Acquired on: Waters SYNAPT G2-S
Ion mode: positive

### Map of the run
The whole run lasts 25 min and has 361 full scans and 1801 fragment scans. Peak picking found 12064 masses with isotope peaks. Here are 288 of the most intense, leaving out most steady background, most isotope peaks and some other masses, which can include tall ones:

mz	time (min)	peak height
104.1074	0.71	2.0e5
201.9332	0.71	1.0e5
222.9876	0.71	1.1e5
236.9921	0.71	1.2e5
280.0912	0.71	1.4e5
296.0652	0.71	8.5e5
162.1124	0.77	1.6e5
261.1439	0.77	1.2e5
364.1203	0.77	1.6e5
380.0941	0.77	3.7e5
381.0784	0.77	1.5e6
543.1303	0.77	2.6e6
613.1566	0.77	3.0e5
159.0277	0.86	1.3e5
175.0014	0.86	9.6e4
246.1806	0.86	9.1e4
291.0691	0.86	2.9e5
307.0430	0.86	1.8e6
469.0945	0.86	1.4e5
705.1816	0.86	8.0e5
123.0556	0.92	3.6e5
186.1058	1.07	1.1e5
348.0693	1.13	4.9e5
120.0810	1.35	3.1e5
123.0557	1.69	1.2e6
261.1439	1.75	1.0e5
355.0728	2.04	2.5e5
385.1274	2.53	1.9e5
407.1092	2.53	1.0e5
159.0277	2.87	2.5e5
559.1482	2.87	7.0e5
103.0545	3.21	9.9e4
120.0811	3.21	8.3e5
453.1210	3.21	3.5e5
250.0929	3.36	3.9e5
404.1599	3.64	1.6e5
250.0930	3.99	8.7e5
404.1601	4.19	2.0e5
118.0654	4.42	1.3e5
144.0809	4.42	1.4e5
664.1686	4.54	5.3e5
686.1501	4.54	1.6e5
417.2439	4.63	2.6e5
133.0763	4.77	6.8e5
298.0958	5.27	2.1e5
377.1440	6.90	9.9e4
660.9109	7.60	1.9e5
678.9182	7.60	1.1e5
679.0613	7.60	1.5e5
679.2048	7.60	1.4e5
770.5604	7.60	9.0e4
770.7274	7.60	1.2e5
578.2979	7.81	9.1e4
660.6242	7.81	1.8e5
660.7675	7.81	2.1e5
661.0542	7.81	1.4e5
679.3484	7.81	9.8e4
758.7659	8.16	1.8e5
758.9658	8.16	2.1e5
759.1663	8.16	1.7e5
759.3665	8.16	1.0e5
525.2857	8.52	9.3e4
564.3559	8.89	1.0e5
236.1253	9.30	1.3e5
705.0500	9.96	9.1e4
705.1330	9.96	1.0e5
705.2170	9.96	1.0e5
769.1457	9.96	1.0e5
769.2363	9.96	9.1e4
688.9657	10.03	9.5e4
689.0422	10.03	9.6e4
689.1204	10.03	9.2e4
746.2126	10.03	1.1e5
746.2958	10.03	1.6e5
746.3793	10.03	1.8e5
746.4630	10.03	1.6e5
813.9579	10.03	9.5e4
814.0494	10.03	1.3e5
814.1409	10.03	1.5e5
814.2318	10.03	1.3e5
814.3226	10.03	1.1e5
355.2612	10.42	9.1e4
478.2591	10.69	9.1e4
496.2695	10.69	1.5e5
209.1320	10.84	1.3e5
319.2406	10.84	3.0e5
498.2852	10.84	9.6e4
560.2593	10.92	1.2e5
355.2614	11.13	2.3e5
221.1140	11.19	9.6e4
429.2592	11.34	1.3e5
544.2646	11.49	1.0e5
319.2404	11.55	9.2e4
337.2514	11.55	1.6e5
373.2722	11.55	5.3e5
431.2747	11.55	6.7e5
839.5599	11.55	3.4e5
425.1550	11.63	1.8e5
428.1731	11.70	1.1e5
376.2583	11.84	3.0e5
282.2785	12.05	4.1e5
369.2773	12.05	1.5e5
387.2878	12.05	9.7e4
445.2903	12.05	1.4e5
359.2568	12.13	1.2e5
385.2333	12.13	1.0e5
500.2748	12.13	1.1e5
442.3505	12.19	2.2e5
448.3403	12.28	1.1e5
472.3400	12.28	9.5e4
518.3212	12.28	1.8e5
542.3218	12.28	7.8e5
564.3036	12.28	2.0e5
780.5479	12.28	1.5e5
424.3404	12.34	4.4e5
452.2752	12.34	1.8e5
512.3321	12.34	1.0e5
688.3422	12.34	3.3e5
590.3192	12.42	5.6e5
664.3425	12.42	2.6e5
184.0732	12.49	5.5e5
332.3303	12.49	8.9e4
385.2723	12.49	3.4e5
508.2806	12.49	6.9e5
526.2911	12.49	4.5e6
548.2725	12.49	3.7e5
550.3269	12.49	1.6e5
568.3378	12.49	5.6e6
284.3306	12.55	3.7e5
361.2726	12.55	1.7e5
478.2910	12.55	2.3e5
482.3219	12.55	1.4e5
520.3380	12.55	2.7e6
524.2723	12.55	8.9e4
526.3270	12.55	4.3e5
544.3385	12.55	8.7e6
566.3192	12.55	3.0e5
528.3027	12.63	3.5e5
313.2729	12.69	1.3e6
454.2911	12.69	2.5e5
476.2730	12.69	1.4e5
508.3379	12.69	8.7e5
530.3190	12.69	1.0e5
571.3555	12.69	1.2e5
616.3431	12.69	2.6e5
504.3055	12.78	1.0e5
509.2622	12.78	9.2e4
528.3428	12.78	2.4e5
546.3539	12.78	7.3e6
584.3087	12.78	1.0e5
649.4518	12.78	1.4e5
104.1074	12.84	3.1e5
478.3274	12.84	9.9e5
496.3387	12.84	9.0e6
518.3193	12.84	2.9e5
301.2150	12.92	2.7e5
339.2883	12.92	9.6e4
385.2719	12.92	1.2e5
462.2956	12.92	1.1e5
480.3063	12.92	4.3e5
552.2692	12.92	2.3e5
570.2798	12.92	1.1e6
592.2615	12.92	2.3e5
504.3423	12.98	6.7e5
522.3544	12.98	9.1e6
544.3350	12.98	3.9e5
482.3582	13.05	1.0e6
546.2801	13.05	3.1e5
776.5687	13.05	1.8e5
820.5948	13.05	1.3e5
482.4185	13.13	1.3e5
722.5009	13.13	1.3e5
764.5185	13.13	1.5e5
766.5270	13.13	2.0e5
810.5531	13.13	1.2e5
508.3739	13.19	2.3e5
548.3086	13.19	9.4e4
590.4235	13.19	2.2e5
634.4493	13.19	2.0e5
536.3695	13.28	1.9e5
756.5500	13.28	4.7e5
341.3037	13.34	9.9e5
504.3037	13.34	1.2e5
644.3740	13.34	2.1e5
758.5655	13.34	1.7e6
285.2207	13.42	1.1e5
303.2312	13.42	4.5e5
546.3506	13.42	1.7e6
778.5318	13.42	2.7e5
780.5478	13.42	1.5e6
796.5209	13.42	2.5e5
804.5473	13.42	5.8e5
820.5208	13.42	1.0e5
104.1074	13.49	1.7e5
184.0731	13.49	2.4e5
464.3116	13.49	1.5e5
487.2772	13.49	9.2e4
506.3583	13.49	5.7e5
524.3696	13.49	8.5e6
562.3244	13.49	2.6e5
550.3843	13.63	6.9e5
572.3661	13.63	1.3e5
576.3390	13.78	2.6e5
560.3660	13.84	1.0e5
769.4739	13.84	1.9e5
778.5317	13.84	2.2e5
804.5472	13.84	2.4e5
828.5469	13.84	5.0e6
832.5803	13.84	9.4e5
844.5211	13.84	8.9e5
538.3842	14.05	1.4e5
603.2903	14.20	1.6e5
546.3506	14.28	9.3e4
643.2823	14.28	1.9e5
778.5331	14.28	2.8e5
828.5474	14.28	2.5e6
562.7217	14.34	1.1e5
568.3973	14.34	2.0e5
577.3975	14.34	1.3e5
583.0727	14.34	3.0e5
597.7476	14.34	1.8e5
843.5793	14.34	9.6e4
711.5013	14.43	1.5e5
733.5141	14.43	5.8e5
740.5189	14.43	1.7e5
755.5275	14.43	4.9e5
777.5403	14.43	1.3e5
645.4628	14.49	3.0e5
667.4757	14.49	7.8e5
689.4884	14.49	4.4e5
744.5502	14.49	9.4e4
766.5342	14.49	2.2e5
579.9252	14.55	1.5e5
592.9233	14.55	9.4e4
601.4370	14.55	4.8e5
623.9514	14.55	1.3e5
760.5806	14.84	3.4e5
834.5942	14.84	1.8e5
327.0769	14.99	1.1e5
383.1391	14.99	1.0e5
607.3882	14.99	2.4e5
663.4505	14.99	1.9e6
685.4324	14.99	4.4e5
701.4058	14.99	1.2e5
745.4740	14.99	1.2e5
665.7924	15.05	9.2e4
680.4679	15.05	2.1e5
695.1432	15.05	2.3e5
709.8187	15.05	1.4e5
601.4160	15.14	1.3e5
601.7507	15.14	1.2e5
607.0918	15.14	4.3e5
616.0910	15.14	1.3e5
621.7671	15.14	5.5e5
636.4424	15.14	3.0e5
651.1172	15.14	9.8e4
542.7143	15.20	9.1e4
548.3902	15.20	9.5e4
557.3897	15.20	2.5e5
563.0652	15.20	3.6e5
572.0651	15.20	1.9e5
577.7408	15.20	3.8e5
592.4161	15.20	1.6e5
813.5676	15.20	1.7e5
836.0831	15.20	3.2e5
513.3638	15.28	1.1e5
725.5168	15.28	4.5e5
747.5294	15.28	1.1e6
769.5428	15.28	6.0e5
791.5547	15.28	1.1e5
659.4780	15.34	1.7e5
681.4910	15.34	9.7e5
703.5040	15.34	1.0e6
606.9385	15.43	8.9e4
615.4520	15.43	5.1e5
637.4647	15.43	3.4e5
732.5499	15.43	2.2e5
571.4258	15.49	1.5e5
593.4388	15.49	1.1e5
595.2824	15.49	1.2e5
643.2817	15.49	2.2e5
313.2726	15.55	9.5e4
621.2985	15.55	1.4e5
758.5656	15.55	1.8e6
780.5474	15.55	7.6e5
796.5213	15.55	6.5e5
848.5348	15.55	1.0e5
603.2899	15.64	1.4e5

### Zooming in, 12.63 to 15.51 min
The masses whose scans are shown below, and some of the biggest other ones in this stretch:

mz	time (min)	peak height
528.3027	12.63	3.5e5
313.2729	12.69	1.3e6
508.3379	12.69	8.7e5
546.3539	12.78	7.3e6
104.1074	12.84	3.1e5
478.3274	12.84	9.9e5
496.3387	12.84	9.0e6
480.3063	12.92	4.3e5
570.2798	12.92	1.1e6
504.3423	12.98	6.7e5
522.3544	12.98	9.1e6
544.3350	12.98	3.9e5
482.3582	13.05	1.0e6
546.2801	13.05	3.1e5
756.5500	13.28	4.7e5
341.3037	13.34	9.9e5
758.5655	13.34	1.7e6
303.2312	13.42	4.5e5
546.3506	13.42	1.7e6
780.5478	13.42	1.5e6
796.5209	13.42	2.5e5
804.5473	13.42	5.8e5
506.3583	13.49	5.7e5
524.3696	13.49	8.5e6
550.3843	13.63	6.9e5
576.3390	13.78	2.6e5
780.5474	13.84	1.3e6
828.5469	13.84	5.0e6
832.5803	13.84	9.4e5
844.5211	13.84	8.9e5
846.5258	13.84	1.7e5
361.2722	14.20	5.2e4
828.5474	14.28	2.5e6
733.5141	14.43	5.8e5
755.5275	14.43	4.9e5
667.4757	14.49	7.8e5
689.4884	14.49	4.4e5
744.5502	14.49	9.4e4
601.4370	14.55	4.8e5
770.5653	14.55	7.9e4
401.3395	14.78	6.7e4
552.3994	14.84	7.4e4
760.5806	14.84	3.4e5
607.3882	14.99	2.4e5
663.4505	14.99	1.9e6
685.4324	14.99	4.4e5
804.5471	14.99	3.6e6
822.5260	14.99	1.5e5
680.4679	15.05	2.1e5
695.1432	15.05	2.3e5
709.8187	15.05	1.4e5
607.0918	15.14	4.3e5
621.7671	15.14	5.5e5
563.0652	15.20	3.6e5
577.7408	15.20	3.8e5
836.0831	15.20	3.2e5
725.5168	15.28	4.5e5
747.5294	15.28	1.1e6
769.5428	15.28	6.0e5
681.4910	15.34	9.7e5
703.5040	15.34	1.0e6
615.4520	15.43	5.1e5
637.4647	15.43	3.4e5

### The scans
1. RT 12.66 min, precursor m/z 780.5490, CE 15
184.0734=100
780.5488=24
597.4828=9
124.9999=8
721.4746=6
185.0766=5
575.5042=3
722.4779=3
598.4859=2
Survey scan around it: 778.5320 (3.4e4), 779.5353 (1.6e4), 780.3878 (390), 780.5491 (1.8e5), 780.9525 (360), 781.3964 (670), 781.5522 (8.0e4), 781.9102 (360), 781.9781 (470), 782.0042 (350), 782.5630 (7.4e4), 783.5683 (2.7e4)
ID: Best ion formula, uncertain: C42H80NNaO8P+. Confidence 0.62. Likely class: Glycerophospholipids.
Peaks: 721.4746 C39H71NaO8P+ loss of C3H9N; 780.5488 C42H80NNaO8P+ (precursor)

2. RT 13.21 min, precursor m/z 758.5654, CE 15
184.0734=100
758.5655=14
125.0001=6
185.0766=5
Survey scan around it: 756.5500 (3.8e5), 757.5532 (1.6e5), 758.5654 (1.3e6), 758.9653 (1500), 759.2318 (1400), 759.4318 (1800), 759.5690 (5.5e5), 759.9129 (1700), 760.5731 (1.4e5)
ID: This mass peaks at the same time as that of scan 1, and the two masses fit one molecule, C42H80NO8P, as [M+Na]+ there and [M+H]+ here. [M+H]+ of PC 34:2, C42H80NO8P. Confidence 0.97.
Peaks: 125.0001 C2H6O4P+; 184.0734 C5H15NO4P+; 758.5655 C42H81NO8P+ (precursor)

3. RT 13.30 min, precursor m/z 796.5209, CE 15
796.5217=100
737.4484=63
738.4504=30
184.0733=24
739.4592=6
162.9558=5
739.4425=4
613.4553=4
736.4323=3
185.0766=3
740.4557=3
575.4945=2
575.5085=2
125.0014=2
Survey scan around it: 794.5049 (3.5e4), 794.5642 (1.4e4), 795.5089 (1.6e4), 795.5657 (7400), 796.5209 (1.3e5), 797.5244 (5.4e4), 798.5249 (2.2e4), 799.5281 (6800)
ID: Appears at about the same time as scan 2, and the two masses fit one molecule, C42H80NO8P, as [M+H]+ there and [M+K]+ here. A weak lead: PC 34:2, C42H80NO8P, [M+K]+. This ion alone may not settle the call. Confidence 0.69.
Peaks: 162.9558 C2H5KO4P+; 737.4484 C39H71KO8P+ loss of C3H9N; 739.4592 C38H71KNO8P+•; 796.5217 C42H80KNO8P+ (precursor)

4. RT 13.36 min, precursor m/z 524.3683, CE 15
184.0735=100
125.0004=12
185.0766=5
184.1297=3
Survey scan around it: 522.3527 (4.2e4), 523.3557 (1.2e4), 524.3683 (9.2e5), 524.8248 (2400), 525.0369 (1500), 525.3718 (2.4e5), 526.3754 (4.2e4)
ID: Composition C26H55NO7P+; not identified further. Confidence 1.00.
Peaks: 125.0004 C2H6O4P+; 184.0735 C5H15NO4P+

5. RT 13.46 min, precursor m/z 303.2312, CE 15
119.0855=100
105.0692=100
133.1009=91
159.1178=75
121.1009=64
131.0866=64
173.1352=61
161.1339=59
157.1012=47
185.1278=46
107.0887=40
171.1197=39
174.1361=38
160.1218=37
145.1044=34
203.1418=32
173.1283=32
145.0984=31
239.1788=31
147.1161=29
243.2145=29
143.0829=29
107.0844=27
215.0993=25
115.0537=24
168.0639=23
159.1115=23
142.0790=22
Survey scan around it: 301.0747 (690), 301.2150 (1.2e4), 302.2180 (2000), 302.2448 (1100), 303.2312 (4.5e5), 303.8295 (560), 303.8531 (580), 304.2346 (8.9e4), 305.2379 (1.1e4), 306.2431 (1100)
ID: Composition C20H31O2+; not identified further.

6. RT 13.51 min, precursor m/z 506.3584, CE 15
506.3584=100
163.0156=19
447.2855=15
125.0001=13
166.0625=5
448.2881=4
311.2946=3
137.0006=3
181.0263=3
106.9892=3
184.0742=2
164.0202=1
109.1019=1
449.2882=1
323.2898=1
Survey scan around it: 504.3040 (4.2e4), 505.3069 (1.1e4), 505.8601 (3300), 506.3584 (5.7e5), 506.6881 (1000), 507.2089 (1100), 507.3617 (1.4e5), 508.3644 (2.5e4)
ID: Tentative: LPC O-18:2 (C26H52NO6P, [M+H]+).
Peaks: 125.0001 C2H6O4P+; 163.0156 C5H8O4P+; 181.0263 C5H10O5P+; 184.0742 C5H15NO4P+; 447.2855 C23H44O6P+ loss of C3H9N; 506.3584 C26H53NO6P+ (precursor)

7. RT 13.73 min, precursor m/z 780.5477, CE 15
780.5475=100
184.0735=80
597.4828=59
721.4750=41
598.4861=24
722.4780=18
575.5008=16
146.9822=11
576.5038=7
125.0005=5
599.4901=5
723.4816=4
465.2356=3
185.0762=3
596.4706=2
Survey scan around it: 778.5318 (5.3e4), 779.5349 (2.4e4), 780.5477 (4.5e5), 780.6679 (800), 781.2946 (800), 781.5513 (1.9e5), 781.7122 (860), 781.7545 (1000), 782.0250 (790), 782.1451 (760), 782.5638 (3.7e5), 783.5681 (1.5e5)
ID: Composition C42H80NNaO8P+; not identified further. Confidence 0.98. Likely class: Glycerophospholipids.
Peaks: 146.9822 C2H5NaO4P+; 721.4750 C39H71NaO8P+ loss of C3H9N; 780.5475 C42H80NNaO8P+ (precursor)

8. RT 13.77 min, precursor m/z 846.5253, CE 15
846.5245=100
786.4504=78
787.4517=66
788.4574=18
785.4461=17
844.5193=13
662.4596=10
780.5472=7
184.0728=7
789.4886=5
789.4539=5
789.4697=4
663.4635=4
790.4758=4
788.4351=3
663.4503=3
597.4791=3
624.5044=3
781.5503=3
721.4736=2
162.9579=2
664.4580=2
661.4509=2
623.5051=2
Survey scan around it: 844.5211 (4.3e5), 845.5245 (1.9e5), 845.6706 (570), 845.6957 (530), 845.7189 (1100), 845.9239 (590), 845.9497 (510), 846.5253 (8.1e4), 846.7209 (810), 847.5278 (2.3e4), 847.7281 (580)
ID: Best ion formula, uncertain: C45H78NNaO10P+. This ion alone may not settle the call.

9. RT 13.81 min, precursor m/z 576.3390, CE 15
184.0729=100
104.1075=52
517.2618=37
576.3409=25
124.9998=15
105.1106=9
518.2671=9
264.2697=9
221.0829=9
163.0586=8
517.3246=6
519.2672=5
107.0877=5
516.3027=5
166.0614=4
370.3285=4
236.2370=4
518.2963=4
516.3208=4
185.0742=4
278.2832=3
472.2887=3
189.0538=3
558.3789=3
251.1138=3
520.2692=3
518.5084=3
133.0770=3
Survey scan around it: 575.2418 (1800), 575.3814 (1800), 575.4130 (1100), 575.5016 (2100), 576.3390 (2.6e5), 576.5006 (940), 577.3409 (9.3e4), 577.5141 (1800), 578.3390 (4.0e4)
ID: A weak lead: LPC 19:0, C27H56NO7P, [M+K]+. This ion alone may not settle the call. Confidence 0.51.
Peaks: 104.1075 C5H14NO+; 264.2697 C18H34N+; 576.3409 C27H56KNO7P+ (precursor)

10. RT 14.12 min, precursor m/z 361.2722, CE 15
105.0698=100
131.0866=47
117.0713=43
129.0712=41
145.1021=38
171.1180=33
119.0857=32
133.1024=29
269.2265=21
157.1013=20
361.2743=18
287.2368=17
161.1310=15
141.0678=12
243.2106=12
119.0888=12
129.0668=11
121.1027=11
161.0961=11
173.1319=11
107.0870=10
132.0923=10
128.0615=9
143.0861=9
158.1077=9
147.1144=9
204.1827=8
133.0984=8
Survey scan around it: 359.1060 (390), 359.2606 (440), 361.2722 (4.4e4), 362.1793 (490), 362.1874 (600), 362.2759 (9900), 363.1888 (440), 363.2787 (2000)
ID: Composition C23H37O3+; not identified further. Confidence 1.00.
Peaks: 105.0698 C8H9+; 119.0857 C9H11+; 131.0866 C10H11+; 143.0861 C11H11+; 145.1021 C11H13+; 157.1013 C12H13+; 161.0961 C11H13O+; 171.1180 C13H15+; 173.1319 C13H17+; 243.2106 C18H27+; 269.2265 C20H29+ loss of C3H8O3; 287.2368 C20H31O+ loss of C3H6O2; 361.2743 C23H37O3+ (precursor)

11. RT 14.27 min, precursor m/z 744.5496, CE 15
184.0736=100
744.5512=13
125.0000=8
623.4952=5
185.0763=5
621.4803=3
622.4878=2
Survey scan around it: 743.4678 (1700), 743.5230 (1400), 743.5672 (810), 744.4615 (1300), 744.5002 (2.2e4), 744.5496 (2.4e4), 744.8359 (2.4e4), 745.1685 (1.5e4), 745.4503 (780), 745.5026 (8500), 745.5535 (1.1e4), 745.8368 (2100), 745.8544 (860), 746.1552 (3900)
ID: C41H79NO8P+; most likely C41H78NO8P as [M+H]+. No structure assigned. Confidence 0.98. Likely class: Glycerophospholipids.
Peaks: 125.0000 C2H6O4P+; 184.0736 C5H15NO4P+; 744.5512 C41H79NO8P+ (precursor)

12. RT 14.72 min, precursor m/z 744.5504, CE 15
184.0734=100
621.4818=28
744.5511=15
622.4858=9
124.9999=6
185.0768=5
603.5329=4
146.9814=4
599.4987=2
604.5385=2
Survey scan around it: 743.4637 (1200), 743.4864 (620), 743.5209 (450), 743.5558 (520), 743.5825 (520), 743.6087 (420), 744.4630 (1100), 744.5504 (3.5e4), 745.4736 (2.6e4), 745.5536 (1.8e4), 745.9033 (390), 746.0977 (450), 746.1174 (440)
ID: C41H79NO8P+; most likely C41H78NO8P as [M+H]+. No structure assigned. Confidence 0.95. Likely class: Glycerophospholipids.
Peaks: 124.9999 C2H6O4P+; 184.0734 C5H15NO4P+; 603.5329 C39H71O4+; 744.5511 C41H79NO8P+ (precursor)

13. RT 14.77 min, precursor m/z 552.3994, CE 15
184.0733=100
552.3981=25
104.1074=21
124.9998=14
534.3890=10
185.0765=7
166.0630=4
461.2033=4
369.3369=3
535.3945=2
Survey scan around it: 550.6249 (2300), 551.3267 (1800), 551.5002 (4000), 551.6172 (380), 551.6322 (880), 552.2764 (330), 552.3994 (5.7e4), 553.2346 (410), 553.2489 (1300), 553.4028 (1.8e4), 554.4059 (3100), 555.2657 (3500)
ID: lysophosphatidylcholine; LPC 20:0; C28H58NO7P; [M+H]+.
Peaks: 104.1074 C5H14NO+; 124.9998 C2H6O4P+; 184.0733 C5H15NO4P+; 552.3981 C28H59NO7P+ (precursor)

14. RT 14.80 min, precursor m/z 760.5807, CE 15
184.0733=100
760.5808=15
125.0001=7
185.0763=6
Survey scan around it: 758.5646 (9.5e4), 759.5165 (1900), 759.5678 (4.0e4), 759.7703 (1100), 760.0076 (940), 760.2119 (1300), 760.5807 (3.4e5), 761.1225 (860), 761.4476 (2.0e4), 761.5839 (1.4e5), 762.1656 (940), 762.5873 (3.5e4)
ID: C42H83NO8P+; most likely C42H82NO8P as [M+H]+. No structure assigned. Confidence 0.96. Likely class: Glycerophospholipids.
Peaks: 125.0001 C2H6O4P+; 184.0733 C5H15NO4P+; 760.5808 C42H83NO8P+ (precursor)

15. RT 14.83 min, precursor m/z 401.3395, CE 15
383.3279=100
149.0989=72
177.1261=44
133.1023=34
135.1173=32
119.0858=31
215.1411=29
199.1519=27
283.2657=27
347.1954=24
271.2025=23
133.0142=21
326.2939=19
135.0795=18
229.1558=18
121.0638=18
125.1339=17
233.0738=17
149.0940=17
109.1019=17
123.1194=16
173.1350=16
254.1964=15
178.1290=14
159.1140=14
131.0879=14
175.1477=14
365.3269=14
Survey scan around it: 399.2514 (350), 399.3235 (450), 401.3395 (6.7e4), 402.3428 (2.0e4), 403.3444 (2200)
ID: Best ion formula, uncertain: C27H45O2+. The call may need more than this one scan. Some main peaks are unassigned, so the spectrum may be mixed.

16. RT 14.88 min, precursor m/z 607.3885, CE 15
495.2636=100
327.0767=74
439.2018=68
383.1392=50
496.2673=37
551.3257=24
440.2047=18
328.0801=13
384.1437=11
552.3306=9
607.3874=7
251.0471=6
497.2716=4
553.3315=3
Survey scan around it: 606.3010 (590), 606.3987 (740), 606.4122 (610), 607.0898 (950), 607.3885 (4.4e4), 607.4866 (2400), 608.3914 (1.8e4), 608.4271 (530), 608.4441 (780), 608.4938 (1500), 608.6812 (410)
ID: C38H56O4P+; most likely C38H55O4P as [M+H]+. No structure assigned. Confidence 0.84.
Chance of each structure for C38H55O4P [M+H]+: CC(C)(C)c1ccc(OP(=O)(Oc2ccc(C(C)(C)C)cc2C(C)(C)C)Oc2ccc(C(C)(C)C)cc2C(C)(C)C)cc1 (in silico) 0.20; other 0.80
Peaks: 251.0471 C12H12O4P+; 327.0767 C18H16O4P+; 383.1392 C22H24O4P+; 439.2018 C26H32O4P+; 495.2636 C30H40O4P+; 607.3874 C38H56O4P+ (precursor)

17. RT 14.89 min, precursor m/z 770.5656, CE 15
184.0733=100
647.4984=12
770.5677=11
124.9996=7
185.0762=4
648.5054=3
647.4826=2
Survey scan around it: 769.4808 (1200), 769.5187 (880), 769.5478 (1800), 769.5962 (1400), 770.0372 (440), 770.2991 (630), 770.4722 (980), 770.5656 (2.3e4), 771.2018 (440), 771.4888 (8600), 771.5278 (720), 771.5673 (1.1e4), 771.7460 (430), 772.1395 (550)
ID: Composition C43H81NO8P+; not identified further. Confidence 1.00. Likely class: Glycerophospholipids.
Peaks: 124.9996 C2H6O4P+; 184.0733 C5H15NO4P+; 647.4984 C36H72O7P+; 770.5677 C43H81NO8P+ (precursor)

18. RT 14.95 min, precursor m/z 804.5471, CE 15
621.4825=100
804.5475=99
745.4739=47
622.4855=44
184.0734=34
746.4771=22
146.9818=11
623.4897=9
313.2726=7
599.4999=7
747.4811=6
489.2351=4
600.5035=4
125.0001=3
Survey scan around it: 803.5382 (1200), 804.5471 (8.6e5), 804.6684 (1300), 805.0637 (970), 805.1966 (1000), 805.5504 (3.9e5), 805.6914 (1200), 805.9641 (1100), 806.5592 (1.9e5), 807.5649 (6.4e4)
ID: A weak lead: PC 36:4, C44H80NO8P, [M+Na]+. Confidence 0.60.
Peaks: 146.9818 C2H5NaO4P+; 313.2726 C19H37O3+; 599.4999 C37H68NaO4+; 804.5475 C44H80NNaO8P+ (precursor)

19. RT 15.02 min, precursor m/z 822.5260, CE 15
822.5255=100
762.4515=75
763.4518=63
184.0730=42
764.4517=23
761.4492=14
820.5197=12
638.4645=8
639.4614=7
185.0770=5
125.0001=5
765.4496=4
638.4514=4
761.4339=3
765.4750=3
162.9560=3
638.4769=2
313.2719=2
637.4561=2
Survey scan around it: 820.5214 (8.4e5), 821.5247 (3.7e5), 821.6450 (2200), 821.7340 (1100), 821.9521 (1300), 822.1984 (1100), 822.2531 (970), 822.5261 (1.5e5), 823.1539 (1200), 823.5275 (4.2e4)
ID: Best ion formula, uncertain: C45H77NO10P+. The call may need more than this one scan. Confidence 0.71.
Peaks: 125.0001 C2H6O4P+; 184.0730 C5H15NO4P+; 762.4515 C42H67O10P+•; 763.4518 C42H68O10P+ loss of C3H9N; 764.4517 C41H67NO10P+ loss of C4H10; 822.5255 C45H77NO10P+ (precursor)

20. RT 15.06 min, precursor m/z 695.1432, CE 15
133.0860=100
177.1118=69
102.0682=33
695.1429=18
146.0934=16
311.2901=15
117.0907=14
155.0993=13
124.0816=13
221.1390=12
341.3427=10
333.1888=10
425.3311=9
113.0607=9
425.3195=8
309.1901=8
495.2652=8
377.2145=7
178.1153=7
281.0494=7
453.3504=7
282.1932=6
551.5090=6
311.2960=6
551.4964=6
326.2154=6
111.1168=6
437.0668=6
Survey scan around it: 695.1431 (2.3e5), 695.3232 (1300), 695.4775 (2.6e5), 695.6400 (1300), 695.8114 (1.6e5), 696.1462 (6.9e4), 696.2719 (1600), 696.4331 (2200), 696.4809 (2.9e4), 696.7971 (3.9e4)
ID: By mass alone: 113.0607 C6H9O2+, 111.1168 C8H15+. The spectrum may be mixed.

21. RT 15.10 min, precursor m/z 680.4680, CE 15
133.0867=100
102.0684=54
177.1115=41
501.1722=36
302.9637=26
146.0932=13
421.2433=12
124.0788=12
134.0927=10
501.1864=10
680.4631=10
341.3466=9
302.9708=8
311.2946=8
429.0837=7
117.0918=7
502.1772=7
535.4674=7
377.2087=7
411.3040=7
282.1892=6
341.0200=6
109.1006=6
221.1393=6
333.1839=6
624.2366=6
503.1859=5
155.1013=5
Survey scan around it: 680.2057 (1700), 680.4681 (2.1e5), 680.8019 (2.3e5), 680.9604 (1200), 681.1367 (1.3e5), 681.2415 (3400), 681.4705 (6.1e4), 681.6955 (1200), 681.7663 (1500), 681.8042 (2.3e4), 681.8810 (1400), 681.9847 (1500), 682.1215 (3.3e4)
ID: By mass alone: 133.0867 C6H13O3+, 117.0918 C6H13O2+, 109.1006 C8H13+. The spectrum may be mixed.

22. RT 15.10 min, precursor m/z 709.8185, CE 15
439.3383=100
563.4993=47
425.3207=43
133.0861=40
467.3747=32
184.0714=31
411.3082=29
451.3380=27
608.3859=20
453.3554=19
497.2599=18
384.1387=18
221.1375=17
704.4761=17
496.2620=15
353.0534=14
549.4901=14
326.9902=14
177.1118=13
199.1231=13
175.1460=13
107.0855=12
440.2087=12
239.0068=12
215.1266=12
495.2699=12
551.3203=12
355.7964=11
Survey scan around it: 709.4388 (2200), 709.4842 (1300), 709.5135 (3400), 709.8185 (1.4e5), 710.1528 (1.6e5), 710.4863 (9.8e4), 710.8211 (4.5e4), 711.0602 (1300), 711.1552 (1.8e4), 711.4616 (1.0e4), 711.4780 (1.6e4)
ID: By mass alone: 107.0855 C8H11+. The spectrum may be mixed.

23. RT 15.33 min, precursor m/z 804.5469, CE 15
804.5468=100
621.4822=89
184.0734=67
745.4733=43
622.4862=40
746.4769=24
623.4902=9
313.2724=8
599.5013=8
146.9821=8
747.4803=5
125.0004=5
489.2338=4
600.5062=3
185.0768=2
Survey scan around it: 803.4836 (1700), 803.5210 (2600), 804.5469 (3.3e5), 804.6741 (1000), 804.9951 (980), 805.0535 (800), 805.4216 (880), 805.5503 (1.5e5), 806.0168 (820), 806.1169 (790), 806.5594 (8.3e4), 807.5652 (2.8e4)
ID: A weak lead: PC 36:4, C44H80NO8P, [M+Na]+. Confidence 0.60.
Peaks: 146.9821 C2H5NaO4P+; 313.2724 C19H37O3+; 746.4769 C40H70NNaO8P+ loss of C4H10; 804.5468 C44H80NNaO8P+ (precursor)

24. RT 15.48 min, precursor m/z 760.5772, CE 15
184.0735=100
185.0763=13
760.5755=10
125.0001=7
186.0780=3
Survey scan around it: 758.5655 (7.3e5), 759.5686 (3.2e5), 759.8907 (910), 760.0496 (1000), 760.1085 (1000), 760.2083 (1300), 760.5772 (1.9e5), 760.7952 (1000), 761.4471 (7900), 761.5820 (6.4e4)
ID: Probably PC 34:2, C42H80NO8P, as [M+H]+. The selected precursor is its M+2 isotope peak. Confidence 0.74.

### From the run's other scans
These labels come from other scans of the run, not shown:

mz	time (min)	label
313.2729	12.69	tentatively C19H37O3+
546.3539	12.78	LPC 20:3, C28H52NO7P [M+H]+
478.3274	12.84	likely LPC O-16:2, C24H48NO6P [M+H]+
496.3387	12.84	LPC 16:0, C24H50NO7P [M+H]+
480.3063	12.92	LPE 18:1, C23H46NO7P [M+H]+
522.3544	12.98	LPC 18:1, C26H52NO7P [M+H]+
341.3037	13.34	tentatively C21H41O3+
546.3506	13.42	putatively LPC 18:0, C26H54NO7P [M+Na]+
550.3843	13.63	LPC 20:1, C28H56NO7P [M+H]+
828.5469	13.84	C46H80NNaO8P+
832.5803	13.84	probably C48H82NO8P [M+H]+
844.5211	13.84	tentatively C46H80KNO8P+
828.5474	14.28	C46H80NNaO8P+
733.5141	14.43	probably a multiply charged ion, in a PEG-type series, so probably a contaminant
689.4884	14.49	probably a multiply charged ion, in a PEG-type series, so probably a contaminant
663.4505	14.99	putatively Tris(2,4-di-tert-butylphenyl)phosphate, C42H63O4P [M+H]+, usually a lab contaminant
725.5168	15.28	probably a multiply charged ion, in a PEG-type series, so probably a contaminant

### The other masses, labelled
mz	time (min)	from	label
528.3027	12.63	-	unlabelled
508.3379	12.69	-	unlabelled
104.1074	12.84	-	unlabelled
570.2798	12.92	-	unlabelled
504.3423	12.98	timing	probably [M+H-H2O]+ of the molecule that gives 522.3544 (LPC 18:1)
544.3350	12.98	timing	probably [M+Na]+ of the molecule that gives 522.3544 (LPC 18:1)
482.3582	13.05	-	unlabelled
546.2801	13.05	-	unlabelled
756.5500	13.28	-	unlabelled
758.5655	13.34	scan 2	PC 34:2, C42H80NO8P [M+H]+
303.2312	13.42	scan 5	probably C20H31O2+
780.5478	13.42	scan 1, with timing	probably [M+Na]+ of the molecule that gives 758.5655 (PC 34:2)
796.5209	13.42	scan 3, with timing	probably [M+K]+ of the molecule that gives 758.5655 (PC 34:2)
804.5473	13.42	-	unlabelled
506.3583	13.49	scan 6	tentatively LPC O-18:2 or an isomer, C26H52NO6P [M+H]+
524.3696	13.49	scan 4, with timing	probably [M+H]+ of the molecule that gives 546.3506 (putatively LPC 18:0)
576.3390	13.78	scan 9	tentatively LPC 19:0, C27H56NO7P [M+K]+
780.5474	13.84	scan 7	C42H80NNaO8P+
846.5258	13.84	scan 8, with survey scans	probably an isotope peak of 844.5211, and not the ion that its scan alone suggests
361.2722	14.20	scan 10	C23H37O3+
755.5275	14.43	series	likely an ethoxylated polymer, in a series with steps of C2H4O
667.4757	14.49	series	likely an ethoxylated polymer, in a series with steps of C2H4O
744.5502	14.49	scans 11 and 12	probably C41H78NO8P [M+H]+
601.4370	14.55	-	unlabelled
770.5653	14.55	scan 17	C43H81NO8P+
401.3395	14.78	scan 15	tentatively C27H45O2+ (the spectrum may be mixed)
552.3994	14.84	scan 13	LPC 20:0, C28H58NO7P [M+H]+
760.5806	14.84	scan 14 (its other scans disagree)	probably C42H82NO8P [M+H]+
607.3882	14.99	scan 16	probably C38H55O4P [M+H]+
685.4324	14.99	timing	probably [M+Na]+ of the molecule that gives 663.4505 (putatively Tris(2,4-di-tert-butylphenyl)phosphate), usually a lab contaminant
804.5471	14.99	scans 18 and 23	tentatively PC 36:4, C44H80NO8P [M+Na]+
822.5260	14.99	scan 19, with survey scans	probably an isotope peak of 820.5212, and not the ion that its scan alone suggests
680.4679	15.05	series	likely an ethoxylated polymer, in a series with steps of C2H4O
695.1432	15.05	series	likely an ethoxylated polymer, in a series with steps of C2H4O
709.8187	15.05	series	likely an ethoxylated polymer, in a series with steps of C2H4O
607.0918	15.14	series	likely an ethoxylated polymer, in a series with steps of C2H4O
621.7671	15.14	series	likely an ethoxylated polymer, in a series with steps of C2H4O
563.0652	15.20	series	likely an ethoxylated polymer, in a series with steps of C2H4O
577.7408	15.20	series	likely an ethoxylated polymer, in a series with steps of C2H4O
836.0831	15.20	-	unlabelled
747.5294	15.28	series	likely an ethoxylated polymer, in a series with steps of C2H4O
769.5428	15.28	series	likely an ethoxylated polymer, in a series with steps of C2H4O
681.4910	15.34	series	likely an ethoxylated polymer, in a series with steps of C2H4O
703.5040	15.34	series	likely an ethoxylated polymer, in a series with steps of C2H4O
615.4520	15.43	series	likely an ethoxylated polymer, in a series with steps of C2H4O
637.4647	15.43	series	likely an ethoxylated polymer, in a series with steps of C2H4O

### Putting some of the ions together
- At 12.98 min, 3 masses probably come from one molecule, LPC 18:1 (C26H52NO7P): 522.3544 [M+H]+, 544.3350 [M+Na]+ and 504.3423 [M+H-H2O]+.
- At 13.34 min, 3 masses probably come from one molecule, PC 34:2 (C42H80NO8P): 758.5655 [M+H]+, 780.5478 [M+Na]+ and 796.5209 [M+K]+.
- At 13.42 min, 2 masses probably come from one molecule, putatively LPC 18:0 (C26H54NO7P): 546.3506 [M+Na]+ and 524.3696 [M+H]+.
- At 14.99 min, 2 masses probably come from one molecule, putatively Tris(2,4-di-tert-butylphenyl)phosphate (C42H63O4P), usually a lab contaminant: 663.4505 [M+H]+ and 685.4324 [M+Na]+.